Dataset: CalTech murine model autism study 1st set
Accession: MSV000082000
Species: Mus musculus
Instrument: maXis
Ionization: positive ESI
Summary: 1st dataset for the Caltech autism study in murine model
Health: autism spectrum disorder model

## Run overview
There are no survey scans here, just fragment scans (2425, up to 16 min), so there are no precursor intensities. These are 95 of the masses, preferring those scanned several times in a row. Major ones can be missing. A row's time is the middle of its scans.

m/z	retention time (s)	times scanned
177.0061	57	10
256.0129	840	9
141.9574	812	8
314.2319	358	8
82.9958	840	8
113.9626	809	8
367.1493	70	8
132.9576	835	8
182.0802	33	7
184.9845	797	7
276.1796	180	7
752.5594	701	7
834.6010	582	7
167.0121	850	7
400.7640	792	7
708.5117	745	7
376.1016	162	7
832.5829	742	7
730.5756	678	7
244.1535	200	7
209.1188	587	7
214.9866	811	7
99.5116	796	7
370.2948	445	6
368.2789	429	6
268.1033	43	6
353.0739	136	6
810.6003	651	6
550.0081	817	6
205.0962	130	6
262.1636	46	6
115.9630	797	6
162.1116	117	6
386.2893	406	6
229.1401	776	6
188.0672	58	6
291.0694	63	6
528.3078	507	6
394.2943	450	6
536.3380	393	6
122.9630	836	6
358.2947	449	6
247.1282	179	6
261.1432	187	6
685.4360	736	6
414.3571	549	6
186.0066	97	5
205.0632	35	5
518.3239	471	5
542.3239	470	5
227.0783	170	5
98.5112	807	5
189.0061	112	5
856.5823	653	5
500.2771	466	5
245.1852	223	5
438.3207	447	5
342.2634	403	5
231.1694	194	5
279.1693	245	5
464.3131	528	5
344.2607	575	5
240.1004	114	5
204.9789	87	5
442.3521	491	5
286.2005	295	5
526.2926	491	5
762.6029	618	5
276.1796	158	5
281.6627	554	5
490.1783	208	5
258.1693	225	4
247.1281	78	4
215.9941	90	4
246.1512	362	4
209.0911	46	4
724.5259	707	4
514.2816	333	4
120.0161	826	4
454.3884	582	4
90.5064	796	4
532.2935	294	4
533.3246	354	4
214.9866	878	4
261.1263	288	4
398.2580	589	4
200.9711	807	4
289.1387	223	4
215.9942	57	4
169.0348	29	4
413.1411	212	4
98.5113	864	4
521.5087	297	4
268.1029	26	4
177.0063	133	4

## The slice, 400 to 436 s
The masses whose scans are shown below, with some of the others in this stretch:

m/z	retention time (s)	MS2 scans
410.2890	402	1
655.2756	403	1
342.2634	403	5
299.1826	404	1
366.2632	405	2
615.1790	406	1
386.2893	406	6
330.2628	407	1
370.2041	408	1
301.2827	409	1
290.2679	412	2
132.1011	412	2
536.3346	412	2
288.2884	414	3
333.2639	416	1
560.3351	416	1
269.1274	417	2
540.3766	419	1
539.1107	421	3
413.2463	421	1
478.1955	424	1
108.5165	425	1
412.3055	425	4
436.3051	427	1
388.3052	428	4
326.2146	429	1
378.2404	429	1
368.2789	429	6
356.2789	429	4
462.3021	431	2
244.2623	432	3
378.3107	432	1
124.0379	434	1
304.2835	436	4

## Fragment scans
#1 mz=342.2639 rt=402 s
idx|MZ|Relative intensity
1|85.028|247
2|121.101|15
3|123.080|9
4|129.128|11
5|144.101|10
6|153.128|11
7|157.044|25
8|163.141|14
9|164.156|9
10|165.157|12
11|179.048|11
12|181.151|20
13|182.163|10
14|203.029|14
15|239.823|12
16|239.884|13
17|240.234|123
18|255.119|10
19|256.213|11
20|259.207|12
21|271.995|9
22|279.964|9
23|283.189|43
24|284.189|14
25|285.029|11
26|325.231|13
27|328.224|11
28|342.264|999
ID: Level 3: CAR 12:1 | C19H35NO4 | [M+H]+. The chain is known only by its carbons and double bonds.
Fragment ions:
  85.028 C4H5O2+
  121.101 C9H13+
  129.128 C8H17O+
  144.101 C7H14NO2+
  153.128 C10H17O+
  283.189 C16H27O4+ loss of C3H9N
  342.264 precursor

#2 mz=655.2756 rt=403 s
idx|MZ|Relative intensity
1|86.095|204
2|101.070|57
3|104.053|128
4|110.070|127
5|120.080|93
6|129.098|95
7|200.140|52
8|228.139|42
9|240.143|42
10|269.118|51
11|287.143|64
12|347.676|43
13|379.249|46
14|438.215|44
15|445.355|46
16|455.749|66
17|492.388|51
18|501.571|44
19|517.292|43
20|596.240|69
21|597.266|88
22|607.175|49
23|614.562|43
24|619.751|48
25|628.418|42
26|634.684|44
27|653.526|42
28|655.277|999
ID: Low-mass fragments fit 101.070 C4H9N2O+, 86.095 C5H12N+.

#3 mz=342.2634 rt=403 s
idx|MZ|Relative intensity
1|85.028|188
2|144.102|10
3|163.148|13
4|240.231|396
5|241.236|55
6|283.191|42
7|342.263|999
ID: Level 3: CAR 12:1 | C19H35NO4 | [M+H]+.
Fragment ions:
  85.028 C4H5O2+
  240.231 C15H30NO+
  283.191 C16H27O4+ loss of C3H9N
  342.263 precursor

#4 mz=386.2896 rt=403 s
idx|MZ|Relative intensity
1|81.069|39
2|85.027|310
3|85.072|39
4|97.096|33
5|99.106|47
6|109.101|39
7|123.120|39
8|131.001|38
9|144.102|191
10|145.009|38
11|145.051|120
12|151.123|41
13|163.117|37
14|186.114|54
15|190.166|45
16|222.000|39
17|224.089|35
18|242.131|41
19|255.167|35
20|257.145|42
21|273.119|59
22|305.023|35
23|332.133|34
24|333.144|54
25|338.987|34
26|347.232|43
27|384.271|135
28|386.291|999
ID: acylcarnitine; CAR 14:1;O; C21H39NO5; [M+H]+.
Fragment ions:
  81.069 C6H9+
  85.027 C4H5O2+
  109.101 C8H13+
  144.102 C7H14NO2+
  386.291 precursor

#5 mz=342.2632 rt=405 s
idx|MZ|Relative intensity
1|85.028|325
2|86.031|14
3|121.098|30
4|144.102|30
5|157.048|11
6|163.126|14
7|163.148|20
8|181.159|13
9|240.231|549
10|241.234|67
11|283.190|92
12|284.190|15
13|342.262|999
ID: acylcarnitine; CAR 12:1; C19H35NO4; [M+H]+.
Fragment ions:
  85.028 C4H5O2+
  144.102 C7H14NO2+
  240.231 C15H30NO+
  283.190 C16H27O4+ loss of C3H9N
  342.262 precursor

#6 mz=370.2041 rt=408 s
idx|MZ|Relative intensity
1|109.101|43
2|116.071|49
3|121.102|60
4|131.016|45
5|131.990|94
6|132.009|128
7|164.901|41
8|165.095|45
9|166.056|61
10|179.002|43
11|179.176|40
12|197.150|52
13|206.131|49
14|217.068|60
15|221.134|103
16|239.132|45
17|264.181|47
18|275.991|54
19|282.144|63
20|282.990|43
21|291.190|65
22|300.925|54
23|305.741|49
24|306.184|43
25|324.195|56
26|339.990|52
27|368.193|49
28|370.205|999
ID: Low-mass fragments fit 121.102 C9H13+, 109.101 C8H13+.

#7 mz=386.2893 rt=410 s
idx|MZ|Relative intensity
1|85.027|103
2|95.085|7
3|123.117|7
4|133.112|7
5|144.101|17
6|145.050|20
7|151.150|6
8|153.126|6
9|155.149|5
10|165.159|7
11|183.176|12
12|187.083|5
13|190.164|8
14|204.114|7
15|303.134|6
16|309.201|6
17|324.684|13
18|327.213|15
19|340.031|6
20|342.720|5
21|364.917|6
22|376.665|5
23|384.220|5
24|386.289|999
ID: CAR 14:1;O, C21H39NO5, [M+H]+; acylcarnitine by its class-specific fragments.
Fragment ions:
  85.027 C4H5O2+
  95.085 C7H11+
  123.117 C9H15+
  144.101 C7H14NO2+
  145.050 C6H9O4+
  153.126 C10H17O+
  327.213 C18H31O5+ loss of C3H9N
  386.289 precursor

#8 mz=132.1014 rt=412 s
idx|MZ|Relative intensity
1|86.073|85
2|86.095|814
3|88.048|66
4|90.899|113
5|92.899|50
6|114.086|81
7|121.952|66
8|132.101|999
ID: Likely formula C6H13NO2 ([M+H]+, ion C6H14NO2+). (p = 0.98).
Ranked candidates for C6H13NO2 [M+H]+:
  Leucine, CC(C)CC(N)C(=O)O: 21%
  Isoleucine, CCC(C)C(N)C(=O)O: 5%
  (2-amino-3-methylbutan-2-yl) formate, CC(C)C(C)(N)OC=O: 3%
  not listed: 71%
Fragment ions:
  86.095 C5H12N+ loss of CH2O2
  132.101 precursor

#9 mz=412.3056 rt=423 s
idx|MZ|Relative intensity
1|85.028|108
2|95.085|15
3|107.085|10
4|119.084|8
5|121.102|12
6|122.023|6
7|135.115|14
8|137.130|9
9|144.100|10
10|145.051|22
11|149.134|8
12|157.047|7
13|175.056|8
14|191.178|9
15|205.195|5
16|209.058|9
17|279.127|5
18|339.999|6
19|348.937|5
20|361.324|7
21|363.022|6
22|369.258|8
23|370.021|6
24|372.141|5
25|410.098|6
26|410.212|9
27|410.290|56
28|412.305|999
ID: CAR 16:2;O, C23H41NO5, [M+H]+; acylcarnitine by its class-specific fragments.
Fragment ions:
  85.028 C4H5O2+
  95.085 C7H11+
  107.085 C8H11+
  119.084 C9H11+
  121.102 C9H13+
  122.023 C6H4NO2+
  135.115 C10H15+
  137.130 C10H17+
  144.100 C7H14NO2+
  191.178 C14H23+
  205.195 C15H25+
  412.305 precursor

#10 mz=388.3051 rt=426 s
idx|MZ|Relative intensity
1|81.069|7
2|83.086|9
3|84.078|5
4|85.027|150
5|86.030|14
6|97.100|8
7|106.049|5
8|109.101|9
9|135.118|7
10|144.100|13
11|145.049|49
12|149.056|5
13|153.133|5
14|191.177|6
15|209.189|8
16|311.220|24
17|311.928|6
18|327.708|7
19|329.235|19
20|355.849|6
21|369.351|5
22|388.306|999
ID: Level 3: CAR 14:0;O | C21H41NO5 | [M+H]+. Only the carbons, unsaturation and extra oxygens of the chain are known.
Fragment ions:
  81.069 C6H9+
  83.086 C6H11+
  85.027 C4H5O2+
  97.100 C7H13+
  109.101 C8H13+
  144.100 C7H14NO2+
  145.049 C6H9O4+
  191.177 C14H23+
  209.189 C14H25O+
  311.220 C18H31O4+
  388.306 precursor

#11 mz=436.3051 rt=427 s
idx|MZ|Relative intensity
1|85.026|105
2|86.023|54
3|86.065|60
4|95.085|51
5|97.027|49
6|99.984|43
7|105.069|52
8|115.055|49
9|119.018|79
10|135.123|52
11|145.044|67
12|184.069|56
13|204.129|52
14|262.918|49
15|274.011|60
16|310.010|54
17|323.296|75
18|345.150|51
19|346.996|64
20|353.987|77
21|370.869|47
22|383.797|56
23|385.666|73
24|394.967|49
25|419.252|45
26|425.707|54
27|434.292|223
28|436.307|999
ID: Low-mass fragments fit 95.085 C7H11+, 86.023 C3H4NO2+.

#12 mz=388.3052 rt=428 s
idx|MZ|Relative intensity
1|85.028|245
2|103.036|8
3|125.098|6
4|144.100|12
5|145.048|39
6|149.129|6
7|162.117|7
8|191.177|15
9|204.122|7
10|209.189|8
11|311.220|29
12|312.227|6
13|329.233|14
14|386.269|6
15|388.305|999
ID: [M+H]+ of CAR 14:0;O, C21H41NO5 (rule-based lipid annotation).
Fragment ions:
  85.028 C4H5O2+
  144.100 C7H14NO2+
  145.048 C6H9O4+
  191.177 C14H23+
  311.220 C18H31O4+
  329.233 C18H33O5+ loss of C3H9N
  388.305 precursor

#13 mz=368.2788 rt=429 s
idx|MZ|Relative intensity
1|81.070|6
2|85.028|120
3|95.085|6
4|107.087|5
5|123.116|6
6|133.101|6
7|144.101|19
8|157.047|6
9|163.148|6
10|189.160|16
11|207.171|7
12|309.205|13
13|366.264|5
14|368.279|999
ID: CAR 14:2, C21H37NO4, [M+H]+; acylcarnitine by its class-specific fragments.
Fragment ions:
  81.070 C6H9+
  85.028 C4H5O2+
  95.085 C7H11+
  123.116 C9H15+
  133.101 C10H13+
  144.101 C7H14NO2+
  157.047 C7H9O4+
  163.148 C12H19+
  309.205 C18H29O4+ loss of C3H9N
  368.279 precursor

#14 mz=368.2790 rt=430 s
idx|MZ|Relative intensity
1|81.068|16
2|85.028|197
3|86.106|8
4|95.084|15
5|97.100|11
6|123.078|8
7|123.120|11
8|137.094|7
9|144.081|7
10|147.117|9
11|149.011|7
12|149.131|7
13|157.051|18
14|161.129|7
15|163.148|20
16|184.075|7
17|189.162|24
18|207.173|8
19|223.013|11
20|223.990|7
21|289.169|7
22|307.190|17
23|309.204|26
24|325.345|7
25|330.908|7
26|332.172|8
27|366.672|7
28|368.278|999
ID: Composition C21H38NO4+; not identified further. (p = 0.93). Likely class: Fatty Acyls.
Fragment ions:
  81.068 C6H9+
  85.028 C4H5O2+
  95.084 C7H11+
  97.100 C7H13+
  147.117 C11H15+
  163.148 C12H19+
  189.162 C14H21+
  207.173 C14H23O+
  309.204 C18H29O4+ loss of C3H9N
  368.278 precursor

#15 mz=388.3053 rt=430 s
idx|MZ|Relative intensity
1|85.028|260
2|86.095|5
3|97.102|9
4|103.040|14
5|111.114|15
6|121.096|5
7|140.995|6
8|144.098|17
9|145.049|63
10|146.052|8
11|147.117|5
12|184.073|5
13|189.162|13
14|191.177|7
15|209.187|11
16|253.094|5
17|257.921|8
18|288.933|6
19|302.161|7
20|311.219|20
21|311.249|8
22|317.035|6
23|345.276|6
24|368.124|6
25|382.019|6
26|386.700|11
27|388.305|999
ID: Composition C21H42NO5+; not identified further. (p = 1.00). Likely class: Fatty Acyls.
Fragment ions:
  85.028 C4H5O2+
  103.040 C4H7O3+
  145.049 C6H9O4+
  189.162 C14H21+
  311.219 C18H31O4+
  388.305 precursor

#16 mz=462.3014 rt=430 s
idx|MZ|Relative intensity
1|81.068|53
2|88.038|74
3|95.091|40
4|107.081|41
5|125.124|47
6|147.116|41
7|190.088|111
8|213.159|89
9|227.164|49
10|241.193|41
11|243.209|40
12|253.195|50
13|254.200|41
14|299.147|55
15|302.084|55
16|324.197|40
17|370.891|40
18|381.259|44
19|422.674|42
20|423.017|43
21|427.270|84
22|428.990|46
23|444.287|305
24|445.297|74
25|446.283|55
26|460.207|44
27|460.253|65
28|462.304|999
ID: Mass differences fit H2O to 444.287. Low-mass fragments fit 88.038 C3H6NO2+.

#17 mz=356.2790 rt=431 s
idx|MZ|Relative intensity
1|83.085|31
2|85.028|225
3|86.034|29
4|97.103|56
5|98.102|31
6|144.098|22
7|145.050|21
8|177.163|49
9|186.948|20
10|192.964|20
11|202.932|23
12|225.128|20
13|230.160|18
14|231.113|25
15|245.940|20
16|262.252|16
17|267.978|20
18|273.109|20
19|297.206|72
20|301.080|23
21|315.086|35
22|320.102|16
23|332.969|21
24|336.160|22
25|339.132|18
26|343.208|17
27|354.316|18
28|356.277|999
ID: Composition C20H38NO4+; not identified further. (p = 0.97).
Fragment ions:
  83.085 C6H11+
  85.028 C4H5O2+
  177.163 C13H21+
  262.252 C18H32N+ loss of C2H6O4
  297.206 C17H29O4+ loss of C3H9N
  356.277 precursor

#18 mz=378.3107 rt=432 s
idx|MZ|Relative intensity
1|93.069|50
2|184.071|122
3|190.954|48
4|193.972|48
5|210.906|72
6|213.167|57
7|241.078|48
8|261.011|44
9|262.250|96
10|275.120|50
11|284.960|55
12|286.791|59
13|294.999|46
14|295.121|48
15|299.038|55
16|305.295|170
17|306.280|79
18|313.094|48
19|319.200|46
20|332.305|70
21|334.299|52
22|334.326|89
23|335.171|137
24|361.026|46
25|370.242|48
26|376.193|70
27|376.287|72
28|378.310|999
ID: Mass differences fit CH2O2 to 332.305. Low-mass fragments fit 93.069 C7H9+.

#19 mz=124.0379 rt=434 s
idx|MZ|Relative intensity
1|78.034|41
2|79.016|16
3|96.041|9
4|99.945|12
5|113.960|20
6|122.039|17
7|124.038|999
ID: Ion formula probably C6H6NO2+. A better scan would help confirm this.

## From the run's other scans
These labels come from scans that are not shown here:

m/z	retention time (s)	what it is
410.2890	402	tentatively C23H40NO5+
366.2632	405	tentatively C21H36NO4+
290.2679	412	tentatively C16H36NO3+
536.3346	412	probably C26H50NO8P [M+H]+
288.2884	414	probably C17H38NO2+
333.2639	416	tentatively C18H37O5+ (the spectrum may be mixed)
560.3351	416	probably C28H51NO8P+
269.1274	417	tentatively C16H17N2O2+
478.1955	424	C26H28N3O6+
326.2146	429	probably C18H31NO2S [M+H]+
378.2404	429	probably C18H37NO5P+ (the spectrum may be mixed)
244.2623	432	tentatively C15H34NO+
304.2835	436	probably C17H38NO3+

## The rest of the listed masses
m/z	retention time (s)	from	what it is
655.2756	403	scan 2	unassigned
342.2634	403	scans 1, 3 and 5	CAR 12:1, C19H35NO4 [M+H]+
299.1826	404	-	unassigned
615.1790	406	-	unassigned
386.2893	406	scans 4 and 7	CAR 14:1;O, C21H39NO5 [M+H]+
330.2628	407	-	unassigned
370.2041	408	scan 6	unassigned
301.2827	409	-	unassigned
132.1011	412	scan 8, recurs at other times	probably C6H13NO2 [M+H]+ (perhaps background, or a peak's tail)
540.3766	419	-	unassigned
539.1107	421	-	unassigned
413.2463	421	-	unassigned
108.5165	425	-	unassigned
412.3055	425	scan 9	CAR 16:2;O, C23H41NO5 [M+H]+
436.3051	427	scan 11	unassigned
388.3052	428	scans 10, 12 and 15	CAR 14:0;O, C21H41NO5 [M+H]+
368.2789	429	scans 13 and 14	CAR 14:2, C21H37NO4 [M+H]+
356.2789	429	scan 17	C20H38NO4+
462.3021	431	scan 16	unassigned
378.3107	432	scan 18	unassigned
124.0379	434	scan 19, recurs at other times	tentatively C6H6NO2+ (perhaps background, or a peak's tail)